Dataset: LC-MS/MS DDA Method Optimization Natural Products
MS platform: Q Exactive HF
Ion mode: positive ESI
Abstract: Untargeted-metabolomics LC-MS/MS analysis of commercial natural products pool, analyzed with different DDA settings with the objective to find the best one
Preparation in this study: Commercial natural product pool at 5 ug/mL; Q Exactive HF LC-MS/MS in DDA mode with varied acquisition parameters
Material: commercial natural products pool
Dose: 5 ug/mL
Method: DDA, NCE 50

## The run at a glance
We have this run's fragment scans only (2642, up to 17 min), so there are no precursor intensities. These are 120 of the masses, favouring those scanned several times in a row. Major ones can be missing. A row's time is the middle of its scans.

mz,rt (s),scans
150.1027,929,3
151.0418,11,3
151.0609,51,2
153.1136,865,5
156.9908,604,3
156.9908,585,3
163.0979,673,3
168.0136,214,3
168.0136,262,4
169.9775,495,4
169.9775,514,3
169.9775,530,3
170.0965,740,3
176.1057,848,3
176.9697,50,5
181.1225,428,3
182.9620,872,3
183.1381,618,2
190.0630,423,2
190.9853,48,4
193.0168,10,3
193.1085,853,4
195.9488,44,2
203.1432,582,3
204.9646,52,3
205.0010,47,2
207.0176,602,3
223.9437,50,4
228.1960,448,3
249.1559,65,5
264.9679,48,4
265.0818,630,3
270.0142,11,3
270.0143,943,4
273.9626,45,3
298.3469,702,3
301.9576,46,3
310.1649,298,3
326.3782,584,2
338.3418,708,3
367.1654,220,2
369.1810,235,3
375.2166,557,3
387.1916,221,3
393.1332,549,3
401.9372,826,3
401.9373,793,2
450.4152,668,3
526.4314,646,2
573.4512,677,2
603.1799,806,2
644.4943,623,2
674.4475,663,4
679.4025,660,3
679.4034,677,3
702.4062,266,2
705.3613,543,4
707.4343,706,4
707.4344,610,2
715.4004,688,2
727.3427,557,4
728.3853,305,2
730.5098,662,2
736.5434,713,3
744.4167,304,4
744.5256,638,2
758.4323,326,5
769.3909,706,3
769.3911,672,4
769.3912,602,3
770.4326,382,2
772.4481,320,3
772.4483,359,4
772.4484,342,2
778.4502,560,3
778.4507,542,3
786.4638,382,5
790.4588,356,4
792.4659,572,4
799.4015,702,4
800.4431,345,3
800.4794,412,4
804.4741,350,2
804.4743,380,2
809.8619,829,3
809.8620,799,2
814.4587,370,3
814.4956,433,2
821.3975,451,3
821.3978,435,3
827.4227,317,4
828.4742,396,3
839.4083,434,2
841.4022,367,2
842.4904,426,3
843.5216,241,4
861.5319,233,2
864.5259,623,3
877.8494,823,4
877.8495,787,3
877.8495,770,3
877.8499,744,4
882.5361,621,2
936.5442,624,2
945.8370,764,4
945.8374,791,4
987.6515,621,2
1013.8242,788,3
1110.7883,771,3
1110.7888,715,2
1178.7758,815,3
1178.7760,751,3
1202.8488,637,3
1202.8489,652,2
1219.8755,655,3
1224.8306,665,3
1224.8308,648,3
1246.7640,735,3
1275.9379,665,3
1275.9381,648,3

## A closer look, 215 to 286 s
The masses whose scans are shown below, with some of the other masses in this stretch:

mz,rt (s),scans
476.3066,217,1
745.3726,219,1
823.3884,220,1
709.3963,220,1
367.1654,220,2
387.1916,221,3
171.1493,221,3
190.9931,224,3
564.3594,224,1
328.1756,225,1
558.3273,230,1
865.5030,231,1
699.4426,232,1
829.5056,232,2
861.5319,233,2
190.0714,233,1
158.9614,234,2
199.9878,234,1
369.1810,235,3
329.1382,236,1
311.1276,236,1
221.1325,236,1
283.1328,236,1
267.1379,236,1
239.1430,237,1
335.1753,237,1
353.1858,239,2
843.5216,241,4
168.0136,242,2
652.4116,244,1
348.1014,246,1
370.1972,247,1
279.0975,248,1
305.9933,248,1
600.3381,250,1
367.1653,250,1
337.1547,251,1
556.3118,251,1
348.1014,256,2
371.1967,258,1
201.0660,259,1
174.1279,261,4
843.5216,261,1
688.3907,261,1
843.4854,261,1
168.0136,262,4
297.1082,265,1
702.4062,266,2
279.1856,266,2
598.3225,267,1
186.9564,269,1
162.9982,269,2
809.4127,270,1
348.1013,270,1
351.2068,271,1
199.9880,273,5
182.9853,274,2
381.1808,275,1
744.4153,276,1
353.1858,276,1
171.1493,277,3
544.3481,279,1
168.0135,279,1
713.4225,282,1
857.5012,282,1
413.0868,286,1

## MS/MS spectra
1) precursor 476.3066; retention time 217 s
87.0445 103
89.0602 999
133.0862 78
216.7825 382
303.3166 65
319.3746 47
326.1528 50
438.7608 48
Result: Likely decaethylene glycol, OCCOCCOCCOCCOCCOCCOCCOCCOCCOCCO (C20H42O11, [M+NH4]+). Likely class: Organooxygen compounds.
Candidates for C20H42O11 [M+NH4]+, with the chance of each:
- decaethylene glycol, OCCOCCOCCOCCOCCOCCOCCOCCOCCOCCO 0.80
- COC(COCCOCCOCCOCCOCCOCCOCCOCCO)OC 0.04
- none of these 0.16
Peaks:
- 87.0445 C4H7O2+
- 89.0602 C4H9O2+
- 133.0862 C6H13O3+

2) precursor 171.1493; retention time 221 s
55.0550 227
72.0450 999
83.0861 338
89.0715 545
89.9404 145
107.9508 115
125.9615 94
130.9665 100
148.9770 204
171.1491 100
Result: Tentatively 3-Cyclohexyl-1,1-dimethylurea, CN(C)C(=O)NC1CCCCC1 (C9H18N2O, [M+H]+).
Candidates for C9H18N2O [M+H]+, with the chance of each:
- 3-Cyclohexyl-1,1-dimethylurea, CN(C)C(=O)NC1CCCCC1 0.54
- none of these 0.46
Peaks:
- 55.0550 C4H7+
- 72.0450 C3H6NO+ loss of C6H13N
- 83.0861 C6H11+ loss of C3H8N2O
- 89.0715 C3H9N2O+ loss of C6H10
- 171.1491 precursor

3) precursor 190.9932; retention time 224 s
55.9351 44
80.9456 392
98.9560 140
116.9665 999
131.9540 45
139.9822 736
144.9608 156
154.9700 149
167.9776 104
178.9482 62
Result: Reads as inorganic or metal-containing ion.

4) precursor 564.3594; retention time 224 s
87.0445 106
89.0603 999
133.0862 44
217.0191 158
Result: Tentatively dodecaethylene glycol, OCCOCCOCCOCCOCCOCCOCCOCCOCCOCCOCCOCCO (C24H50O13, [M+NH4]+). Likely class: Organooxygen compounds.
Candidates for C24H50O13 [M+NH4]+, with the chance of each:
- dodecaethylene glycol, OCCOCCOCCOCCOCCOCCOCCOCCOCCOCCOCCOCCO 0.55
- none of these 0.45
Peaks:
- 87.0445 C4H7O2+
- 89.0603 C4H9O2+
- 133.0862 C6H13O3+

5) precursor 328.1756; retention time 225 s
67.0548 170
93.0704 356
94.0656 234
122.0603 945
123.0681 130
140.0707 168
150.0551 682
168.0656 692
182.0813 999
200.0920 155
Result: Tentatively COC(=O)C1(C(O)C2C=CCCC2)NC(=O)C(CCO)C1(C)O (C16H25NO6, [M+H]+). Likely class: Carboxylic acids and derivatives.
Candidates for C16H25NO6 [M+H]+, with the chance of each:
- COC(=O)C1(C(O)C2C=CCCC2)NC(=O)C(CCO)C1(C)O 0.50
- none of these 0.50
Peaks:
- 67.0548 C5H7+
- 93.0704 C7H9+
- 94.0656 C6H8N+
- 122.0603 C7H8NO+
- 123.0681 C7H9NO+•
- 140.0707 C7H10NO2+
- 150.0551 C8H8NO2+
- 168.0656 C8H10NO3+
- 182.0813 C9H12NO3+
- 200.0920 C9H14NO4+

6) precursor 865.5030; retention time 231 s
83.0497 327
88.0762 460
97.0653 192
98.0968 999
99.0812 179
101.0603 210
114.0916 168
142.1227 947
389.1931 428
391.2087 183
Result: Likely Spiramycin, COC1C(O)CC(=O)OC(C)CC=CC=CC(OC2CCC(N(C)C)C(C)O2)C(C)CC(CC=O)C1OC1OC(C)C(OC2CC(C)(O)C(O)C(C)O2)C(N(C)C)C1O (C43H74N2O14, [M+Na]+). Likely class: Organooxygen compounds.
Candidates for C43H74N2O14 [M+Na]+, with the chance of each:
- Spiramycin, COC1C(O)CC(=O)OC(C)CC=CC=CC(OC2CCC(N(C)C)C(C)O2)C(C)CC(CC=O)C1OC1OC(C)C(OC2CC(C)(O)C(O)C(C)O2)C(N(C)C)C1O 0.87
- COC1C(O)CC(=O)OC(C)CC=CC=CC(OC2CCC(N(C)C)C(O)O2)C(C)CC(CC=O)C1OC1OC(C)C(OC2CC(C)(C)C(O)C(C)O2)C(N(C)C)C1O 0.04
- none of these 0.09
Peaks:
- 83.0497 C5H7O+
- 88.0762 C4H10NO+
- 97.0653 C6H9O+
- 98.0968 C6H12N+
- 99.0812 C6H11O+
- 101.0603 C5H9O2+
- 114.0916 C6H12NO+
- 142.1227 C8H16NO+

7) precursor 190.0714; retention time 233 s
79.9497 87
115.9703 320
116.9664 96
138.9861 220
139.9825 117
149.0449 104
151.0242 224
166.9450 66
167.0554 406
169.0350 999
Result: Reads as siloxane background ion. This scan alone may not settle the call.

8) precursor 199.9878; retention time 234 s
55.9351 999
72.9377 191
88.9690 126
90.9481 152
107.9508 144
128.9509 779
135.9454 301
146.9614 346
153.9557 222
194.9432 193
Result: Reads as inorganic or metal-containing ion.

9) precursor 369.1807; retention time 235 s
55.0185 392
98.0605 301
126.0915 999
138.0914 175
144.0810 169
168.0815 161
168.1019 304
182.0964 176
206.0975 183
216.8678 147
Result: Likely formula C21H24N2O4 ([M+H]+, ion C21H25N2O4+).
Peaks:
- 55.0185 C3H3O+
- 98.0605 C5H8NO+
- 126.0915 C7H12NO+
- 138.0914 C8H12NO+
- 144.0810 C10H10N+
- 168.0815 C12H10N+
- 168.1019 C9H14NO2+
- 182.0964 C13H12N+
- 206.0975 C15H12N+

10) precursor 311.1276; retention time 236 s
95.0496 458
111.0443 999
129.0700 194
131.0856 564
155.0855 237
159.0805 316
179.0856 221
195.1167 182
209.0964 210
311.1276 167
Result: Putatively Gibberellic acid (C19H22O6, [M+H-2H2O]+): C=C1CC23CC1(O)CCC2C12C=CC(O)C(C)(C(=O)O1)C2C3C(=O)O. Class: Prenol lipids.
Peaks:
- 95.0496 C6H7O+
- 111.0443 C6H7O2+
- 129.0700 C10H9+
- 131.0856 C10H11+
- 155.0855 C12H11+
- 159.0805 C11H11O+
- 179.0856 C14H11+
- 195.1167 C15H15+
- 209.0964 C15H13O+
- 311.1276 precursor

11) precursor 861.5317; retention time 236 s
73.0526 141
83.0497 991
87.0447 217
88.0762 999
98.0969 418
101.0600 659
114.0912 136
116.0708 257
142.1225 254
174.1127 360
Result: Ion formula C43H77N2O15+; adduct and structure open.
Peaks:
- 83.0497 C5H7O+
- 87.0447 C4H7O2+
- 88.0762 C4H10NO+
- 98.0969 C6H12N+
- 101.0600 C5H9O2+
- 114.0912 C6H12NO+
- 116.0708 C5H10NO2+
- 142.1225 C8H16NO+
- 174.1127 C8H16NO3+

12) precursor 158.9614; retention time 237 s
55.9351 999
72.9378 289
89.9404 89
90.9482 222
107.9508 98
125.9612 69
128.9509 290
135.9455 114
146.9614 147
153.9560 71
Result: Reads as salt cluster ion.

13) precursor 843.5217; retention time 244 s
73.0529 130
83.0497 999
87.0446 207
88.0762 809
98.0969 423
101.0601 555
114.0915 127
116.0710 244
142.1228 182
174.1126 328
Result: Neutral formula C43H74N2O14 ([M+H]+); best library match Spiramycin, SMILES C1C(=O)OC(C)CC=CC=CC(OC2CCC(N(C)C)C(C)O2)C(C)CC(CC=O)C(OC2OC(C)C(OC3CC(C)(O)C(O)C(C)O3)C(N(C)C)C2O)C(OC)C1O. (Organooxygen compounds).
Peaks:
- 83.0497 C5H7O+
- 87.0446 C4H7O2+
- 88.0762 C4H10NO+
- 98.0969 C6H12N+
- 101.0601 C5H9O2+
- 114.0915 C6H12NO+
- 116.0710 C5H10NO2+
- 142.1228 C8H16NO+
- 174.1126 C8H16NO3+

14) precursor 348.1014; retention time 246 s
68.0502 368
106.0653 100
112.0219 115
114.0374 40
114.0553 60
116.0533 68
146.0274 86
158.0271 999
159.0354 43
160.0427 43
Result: Likely formula C16H17N3O4S ([M+H]+, ion C16H18N3O4S+). Likely class: Lactams.
Peaks:
- 68.0502 C4H6N+
- 106.0653 C7H8N+
- 112.0219 C5H6NS+
- 114.0374 C5H8NS+
- 114.0553 C5H8NO2+
- 116.0533 C5H10NS+
- 146.0274 C5H8NO2S+
- 158.0271 C6H8NO2S+
- 160.0427 C6H10NO2S+

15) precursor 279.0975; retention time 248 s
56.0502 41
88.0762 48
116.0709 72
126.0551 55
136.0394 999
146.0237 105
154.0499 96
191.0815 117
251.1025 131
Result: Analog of methyl 2-[(3-formamido-2-hydroxybenzoyl)amino]-3-hydroxybutanoate (COC(=O)C(NC(=O)c1cccc(NC=O)c1O)C(C)O); mass difference -18.0106, -H2O. 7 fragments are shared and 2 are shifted. That gives C13H15N2O5+. The formula is firmer than the structure.
Peaks:
- 56.0502 C3H6N+
- 116.0709 C5H10NO2+
- 126.0551 C6H8NO2+
- 136.0394 C7H6NO2+
- 154.0499 C7H8NO3+
- 191.0815 C10H11N2O2+ loss of C3H4O3
- 251.1025 C12H15N2O4+ loss of CO

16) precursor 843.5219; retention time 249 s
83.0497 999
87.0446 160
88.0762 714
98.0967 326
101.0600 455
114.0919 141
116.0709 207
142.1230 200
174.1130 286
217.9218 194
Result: Spiramycin, C43H74N2O14, [M+H]+, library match (level 2). SMILES C1(OC)C(O)CC(=O)OC(C)CC=CC=CC(OC2CCC(N(C)C)C(C)O2)C(C)CC(CC=O)C1OC1OC(C)C(OC2CC(C)(O)C(O)C(C)O2)C(N(C)C)C1O. Compound class: Organic oxygen compounds / Organooxygen compounds.
Peaks:
- 83.0497 C5H7O+
- 87.0446 C4H7O2+
- 88.0762 C4H10NO+
- 98.0967 C6H12N+
- 101.0600 C5H9O2+
- 114.0919 C6H12NO+
- 116.0709 C5H10NO2+
- 142.1230 C8H16NO+
- 174.1130 C8H16NO3+

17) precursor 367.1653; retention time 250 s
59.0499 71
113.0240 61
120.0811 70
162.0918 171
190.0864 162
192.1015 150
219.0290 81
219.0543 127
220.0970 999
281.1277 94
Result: Ion formula C21H23N2O4+; adduct and structure open.
Peaks:
- 59.0499 C3H7O+
- 113.0240 C5H5O3+
- 120.0811 C8H10N+
- 162.0918 C10H12NO+
- 190.0864 C11H12NO2+
- 192.1015 C11H14NO2+
- 220.0970 C12H14NO3+

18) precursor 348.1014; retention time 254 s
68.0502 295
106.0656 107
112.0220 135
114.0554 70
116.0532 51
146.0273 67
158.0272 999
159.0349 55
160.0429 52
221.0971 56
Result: Likely formula C16H17N3O4S ([M+H]+, ion C16H18N3O4S+). Likely class: Lactams.
Peaks:
- 68.0502 C4H6N+
- 106.0656 C7H8N+
- 112.0220 C5H6NS+
- 114.0554 C5H8NO2+
- 116.0532 C5H10NS+
- 146.0273 C5H8NO2S+
- 158.0272 C6H8NO2S+
- 160.0429 C6H10NO2S+

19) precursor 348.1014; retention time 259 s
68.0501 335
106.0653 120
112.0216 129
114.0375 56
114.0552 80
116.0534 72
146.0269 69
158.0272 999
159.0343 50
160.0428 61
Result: Likely formula C16H17N3O4S ([M+H]+, ion C16H18N3O4S+). Likely class: Lactams.
Peaks:
- 68.0501 C4H6N+
- 106.0653 C7H8N+
- 112.0216 C5H6NS+
- 114.0375 C5H8NS+
- 114.0552 C5H8NO2+
- 116.0534 C5H10NS+
- 146.0269 C5H8NO2S+
- 158.0272 C6H8NO2S+
- 160.0428 C6H10NO2S+

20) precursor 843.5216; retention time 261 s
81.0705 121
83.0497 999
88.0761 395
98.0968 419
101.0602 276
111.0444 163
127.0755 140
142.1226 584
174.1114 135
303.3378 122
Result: C43H74N2O14, [M+H]+: Spiramycin or an isomer (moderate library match). COC1C(O)CC(=O)OC(C)CC=CC=CC(OC2CCC(N(C)C)C(C)O2)C(C)CC(CC=O)C1OC1OC(C)C(OC2CC(C)(O)C(O)C(C)O2)C(N(C)C)C1O. Belongs to Organic oxygen compounds / Organooxygen compounds.
Peaks:
- 81.0705 C6H9+
- 83.0497 C5H7O+
- 88.0761 C4H10NO+
- 98.0968 C6H12N+
- 101.0602 C5H9O2+
- 127.0755 C7H11O2+
- 142.1226 C8H16NO+

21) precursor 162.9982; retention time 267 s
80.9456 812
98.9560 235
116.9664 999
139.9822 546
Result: Reads as inorganic or metal-containing ion.

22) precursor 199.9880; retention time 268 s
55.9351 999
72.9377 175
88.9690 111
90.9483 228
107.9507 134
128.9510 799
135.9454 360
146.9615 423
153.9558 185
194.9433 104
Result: Reads as inorganic or metal-containing ion.

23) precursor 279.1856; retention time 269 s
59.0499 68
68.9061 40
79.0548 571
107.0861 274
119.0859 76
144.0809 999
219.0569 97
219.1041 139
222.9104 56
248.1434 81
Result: Likely formula C19H22N2 ([M+H]+, ion C19H23N2+).
Candidates for C19H22N2 [M+H]+, with the chance of each:
- CCC1=CC2CC3c4[nH]c5ccccc5c4CCN(C2)C13 0.33
- CCC12C=CC3C(C1)c1[nH]c4ccccc4c1CCN3C2 0.06
- CC1=CCC2C(C1)CN1CCc3c([nH]c4ccccc34)C21 0.05
- CCC1=CC2CCC1N1CCc3c([nH]c4ccccc34)C21 (in silico) 0.03
- none of these 0.53
Peaks:
- 79.0548 C6H7+
- 107.0861 C8H11+
- 119.0859 C9H11+
- 144.0809 C10H10N+
- 219.1041 C16H13N+•
- 248.1434 C18H18N+ loss of CH5N

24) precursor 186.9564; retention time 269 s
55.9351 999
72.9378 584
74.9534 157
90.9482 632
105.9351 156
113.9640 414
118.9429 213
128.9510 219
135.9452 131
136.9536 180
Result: Reads as inorganic or metal-containing ion.

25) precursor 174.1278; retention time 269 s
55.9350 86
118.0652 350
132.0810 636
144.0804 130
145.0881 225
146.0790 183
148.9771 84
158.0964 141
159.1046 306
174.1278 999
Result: Likely 2,2,4-Trimethyl-1,2-dihydroquinoline, CC1=CC(C)(C)Nc2ccccc21 (C12H15N, [M+H]+). Likely class: Quinolines and derivatives.
Candidates for C12H15N [M+H]+, with the chance of each:
- 2,2,4-Trimethyl-1,2-dihydroquinoline, CC1=CC(C)(C)Nc2ccccc21 0.88
- none of these 0.12
Peaks:
- 118.0652 C8H8N+ loss of C4H8
- 132.0810 C9H10N+ loss of C3H6
- 144.0804 C10H10N+ loss of C2H6
- 145.0881 C10H11N+•
- 158.0964 C11H12N+ loss of CH4
- 159.1046 C11H13N+•
- 174.1278 precursor

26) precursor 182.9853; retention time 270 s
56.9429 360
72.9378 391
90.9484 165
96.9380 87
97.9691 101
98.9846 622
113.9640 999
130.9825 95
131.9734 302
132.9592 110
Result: Reads as inorganic or metal-containing ion.

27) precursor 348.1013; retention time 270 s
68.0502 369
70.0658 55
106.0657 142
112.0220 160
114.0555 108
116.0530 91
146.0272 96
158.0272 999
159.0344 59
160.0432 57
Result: Likely formula C16H17N3O4S ([M+H]+, ion C16H18N3O4S+). Likely class: Lactams.
Peaks:
- 68.0502 C4H6N+
- 70.0658 C4H8N+
- 106.0657 C7H8N+
- 112.0220 C5H6NS+
- 114.0555 C5H8NO2+
- 116.0530 C5H10NS+
- 146.0272 C5H8NO2S+
- 158.0272 C6H8NO2S+
- 160.0432 C6H10NO2S+

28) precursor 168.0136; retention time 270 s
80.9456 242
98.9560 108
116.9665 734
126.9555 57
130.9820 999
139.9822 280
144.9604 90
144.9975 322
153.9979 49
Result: Reads as inorganic or metal-containing ion.

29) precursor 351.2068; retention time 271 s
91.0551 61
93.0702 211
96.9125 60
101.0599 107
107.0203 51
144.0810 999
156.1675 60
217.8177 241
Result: Ion formula C22H27N2O2+; adduct and structure open.
Candidates, with the chance of each:
- CCOC(=O)C12CC3C=C(CC)C1N(CCc1c2[nH]c2ccccc12)C3 as [M+H]+ 0.17
- CCC1=CC2CCC3(C(=O)OC)c4[nH]c5ccccc5c4CCN(C2)C13 as [M+H]+ 0.11
- CCC1=CC2CC3(C(=O)OC)c4[nH]c5ccccc5c4CC[N+](C)(C2)C13 as [M]+ 0.04
- none of these 0.68
Peaks:
- 91.0551 C7H7+
- 93.0702 C7H9+
- 101.0599 C5H9O2+
- 144.0810 C10H10N+

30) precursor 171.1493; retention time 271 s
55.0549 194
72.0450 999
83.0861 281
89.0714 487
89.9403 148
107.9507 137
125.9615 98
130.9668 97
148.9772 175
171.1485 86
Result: Tentatively 3-Cyclohexyl-1,1-dimethylurea, CN(C)C(=O)NC1CCCCC1 (C9H18N2O, [M+H]+).
Candidates for C9H18N2O [M+H]+, with the chance of each:
- 3-Cyclohexyl-1,1-dimethylurea, CN(C)C(=O)NC1CCCCC1 0.54
- none of these 0.46
Peaks:
- 55.0549 C4H7+
- 72.0450 C3H6NO+ loss of C6H13N
- 83.0861 C6H11+ loss of C3H8N2O
- 89.0714 C3H9N2O+ loss of C6H10
- 171.1485 precursor

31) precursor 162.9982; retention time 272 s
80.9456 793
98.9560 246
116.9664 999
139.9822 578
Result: Reads as inorganic or metal-containing ion.

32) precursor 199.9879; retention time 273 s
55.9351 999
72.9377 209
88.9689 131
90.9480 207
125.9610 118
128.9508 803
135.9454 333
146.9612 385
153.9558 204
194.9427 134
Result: Reads as inorganic or metal-containing ion.

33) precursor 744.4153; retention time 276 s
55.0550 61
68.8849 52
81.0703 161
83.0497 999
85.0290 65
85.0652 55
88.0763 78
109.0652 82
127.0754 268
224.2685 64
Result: Ion formula C37H62NO14+; adduct and structure open. Likely class: Organooxygen compounds.
Peaks:
- 55.0550 C4H7+
- 81.0703 C6H9+
- 83.0497 C5H7O+
- 85.0290 C4H5O2+
- 85.0652 C5H9O+
- 88.0763 C4H10NO+
- 109.0652 C7H9O+
- 127.0754 C7H11O2+

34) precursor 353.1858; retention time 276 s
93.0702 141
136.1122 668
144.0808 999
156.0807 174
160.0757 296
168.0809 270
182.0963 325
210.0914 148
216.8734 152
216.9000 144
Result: Likely formula C21H24N2O3 ([M+H]+, ion C21H25N2O3+).
Candidates for C21H24N2O3 [M+H]+, with the chance of each:
- 1,2-didehydro-3-hydroxy-2,3-dihydrotabersonine, CCC12C=CCN3CCC4(C(=Nc5ccccc54)C(O)(C(=O)OC)C1)C32 0.38
- CCC1=CC2CN3CCC4(O)C(=Nc5ccccc54)C(C(=O)OC)(C2)C13 0.05
- CCC12C=CCN3CCc4c([nH]c5ccccc45)C(C(=O)OC)(C1)OC32 0.04
- none of these 0.53
Peaks:
- 93.0702 C7H9+
- 136.1122 C9H14N+
- 144.0808 C10H10N+
- 156.0807 C11H10N+
- 160.0757 C10H10NO+
- 168.0809 C12H10N+
- 182.0963 C13H12N+
- 210.0914 C14H12NO+

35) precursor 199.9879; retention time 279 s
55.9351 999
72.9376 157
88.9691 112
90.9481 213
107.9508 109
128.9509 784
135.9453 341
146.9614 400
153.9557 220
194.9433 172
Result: Reads as inorganic or metal-containing ion.

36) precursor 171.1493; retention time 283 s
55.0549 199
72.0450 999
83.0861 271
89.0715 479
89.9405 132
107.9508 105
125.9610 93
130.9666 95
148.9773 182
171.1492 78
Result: Tentatively 3-Cyclohexyl-1,1-dimethylurea, CN(C)C(=O)NC1CCCCC1 (C9H18N2O, [M+H]+).
Candidates for C9H18N2O [M+H]+, with the chance of each:
- 3-Cyclohexyl-1,1-dimethylurea, CN(C)C(=O)NC1CCCCC1 0.54
- none of these 0.46
Peaks:
- 55.0549 C4H7+
- 72.0450 C3H6NO+ loss of C6H13N
- 83.0861 C6H11+ loss of C3H8N2O
- 89.0715 C3H9N2O+ loss of C6H10
- 171.1492 precursor

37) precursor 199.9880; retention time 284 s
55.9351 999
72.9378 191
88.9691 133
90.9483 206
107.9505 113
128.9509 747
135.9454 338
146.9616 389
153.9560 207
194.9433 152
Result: Reads as inorganic or metal-containing ion.

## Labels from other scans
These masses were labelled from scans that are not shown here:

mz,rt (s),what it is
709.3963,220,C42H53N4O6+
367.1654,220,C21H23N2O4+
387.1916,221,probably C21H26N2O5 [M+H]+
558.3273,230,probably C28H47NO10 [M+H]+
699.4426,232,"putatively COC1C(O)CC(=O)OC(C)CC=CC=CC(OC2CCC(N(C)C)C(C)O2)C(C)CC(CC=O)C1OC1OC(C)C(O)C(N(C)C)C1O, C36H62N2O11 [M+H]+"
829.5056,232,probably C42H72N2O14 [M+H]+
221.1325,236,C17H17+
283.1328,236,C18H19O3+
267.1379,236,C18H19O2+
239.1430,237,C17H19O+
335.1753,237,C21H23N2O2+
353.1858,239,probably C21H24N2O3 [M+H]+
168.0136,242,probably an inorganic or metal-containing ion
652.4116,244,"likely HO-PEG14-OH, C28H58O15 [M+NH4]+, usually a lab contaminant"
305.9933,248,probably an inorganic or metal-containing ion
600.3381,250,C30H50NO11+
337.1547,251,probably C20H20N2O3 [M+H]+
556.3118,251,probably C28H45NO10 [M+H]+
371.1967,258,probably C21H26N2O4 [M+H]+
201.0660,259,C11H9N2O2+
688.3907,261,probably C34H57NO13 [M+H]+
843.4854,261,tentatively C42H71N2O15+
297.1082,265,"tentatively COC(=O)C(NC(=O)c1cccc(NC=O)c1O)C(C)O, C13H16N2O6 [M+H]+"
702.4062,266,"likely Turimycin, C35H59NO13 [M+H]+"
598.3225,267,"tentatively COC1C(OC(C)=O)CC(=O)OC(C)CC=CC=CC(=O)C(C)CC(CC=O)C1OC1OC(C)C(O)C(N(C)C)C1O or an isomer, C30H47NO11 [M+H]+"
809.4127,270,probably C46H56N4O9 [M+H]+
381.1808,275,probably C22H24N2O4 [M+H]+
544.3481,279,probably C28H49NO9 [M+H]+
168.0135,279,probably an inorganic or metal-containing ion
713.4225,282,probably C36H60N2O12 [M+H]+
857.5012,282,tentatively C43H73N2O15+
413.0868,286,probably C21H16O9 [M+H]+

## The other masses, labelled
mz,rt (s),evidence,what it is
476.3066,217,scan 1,"likely decaethylene glycol, C20H42O11 [M+NH4]+, usually a lab contaminant"
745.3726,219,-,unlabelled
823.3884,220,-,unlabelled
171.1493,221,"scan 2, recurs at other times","tentatively 3-Cyclohexyl-1,1-dimethylurea, C9H18N2O [M+H]+ (perhaps background, or a peak's tail)"
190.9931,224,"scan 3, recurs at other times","probably an inorganic or metal-containing ion (perhaps background, or a peak's tail)"
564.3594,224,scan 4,"tentatively dodecaethylene glycol, C24H50O13 [M+NH4]+, usually a lab contaminant"
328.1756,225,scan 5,"tentatively COC(=O)C1(C(O)C2C=CCCC2)NC(=O)C(CCO)C1(C)O, C16H25NO6 [M+H]+"
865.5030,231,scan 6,"likely Spiramycin, C43H74N2O14 [M+Na]+"
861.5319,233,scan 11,C43H77N2O15+
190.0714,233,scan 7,probably a siloxane background ion
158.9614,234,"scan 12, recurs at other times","probably a salt cluster ion (perhaps background, or a peak's tail)"
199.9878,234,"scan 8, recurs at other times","probably an inorganic or metal-containing ion (perhaps background, or a peak's tail)"
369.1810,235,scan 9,probably C21H24N2O4 [M+H]+
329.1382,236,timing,probably [M+H-H2O]+ of the molecule that gives 311.1276 (putatively Gibberellic acid)
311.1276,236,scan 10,"putatively Gibberellic acid, C19H22O6 [M+H-2H2O]+"
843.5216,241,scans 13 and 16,"putatively Spiramycin, C43H74N2O14 [M+H]+"
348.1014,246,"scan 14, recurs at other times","probably C16H17N3O4S [M+H]+ (perhaps background, or a peak's tail)"
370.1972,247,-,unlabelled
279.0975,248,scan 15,C13H15N2O5+
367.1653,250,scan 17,C21H23N2O4+
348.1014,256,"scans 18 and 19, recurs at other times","probably C16H17N3O4S [M+H]+ (perhaps background, or a peak's tail)"
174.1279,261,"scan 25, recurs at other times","likely 2,2,4-Trimethyl-1,2-dihydroquinoline, C12H15N [M+H]+, usually a lab contaminant (perhaps background, or a peak's tail)"
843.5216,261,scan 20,"tentatively Spiramycin or an isomer, C43H74N2O14 [M+H]+"
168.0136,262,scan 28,probably an inorganic or metal-containing ion
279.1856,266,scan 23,probably C19H22N2 [M+H]+
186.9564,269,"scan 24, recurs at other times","probably an inorganic or metal-containing ion (perhaps background, or a peak's tail)"
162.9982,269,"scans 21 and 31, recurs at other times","probably an inorganic or metal-containing ion (perhaps background, or a peak's tail)"
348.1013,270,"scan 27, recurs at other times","probably C16H17N3O4S [M+H]+ (perhaps background, or a peak's tail)"
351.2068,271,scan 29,C22H27N2O2+
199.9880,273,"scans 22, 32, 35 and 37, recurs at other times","probably an inorganic or metal-containing ion (perhaps background, or a peak's tail)"
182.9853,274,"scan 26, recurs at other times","probably an inorganic or metal-containing ion (perhaps background, or a peak's tail)"
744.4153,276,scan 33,C37H62NO14+
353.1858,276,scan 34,probably C21H24N2O3 [M+H]+
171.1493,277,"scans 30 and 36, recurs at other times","tentatively 3-Cyclohexyl-1,1-dimethylurea, C9H18N2O [M+H]+ (perhaps background, or a peak's tail)"

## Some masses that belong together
- At 236 s, 2 masses probably come from one molecule, putatively Gibberellic acid (C19H22O6): 311.1276 [M+H-2H2O]+ and 329.1382 [M+H-H2O]+.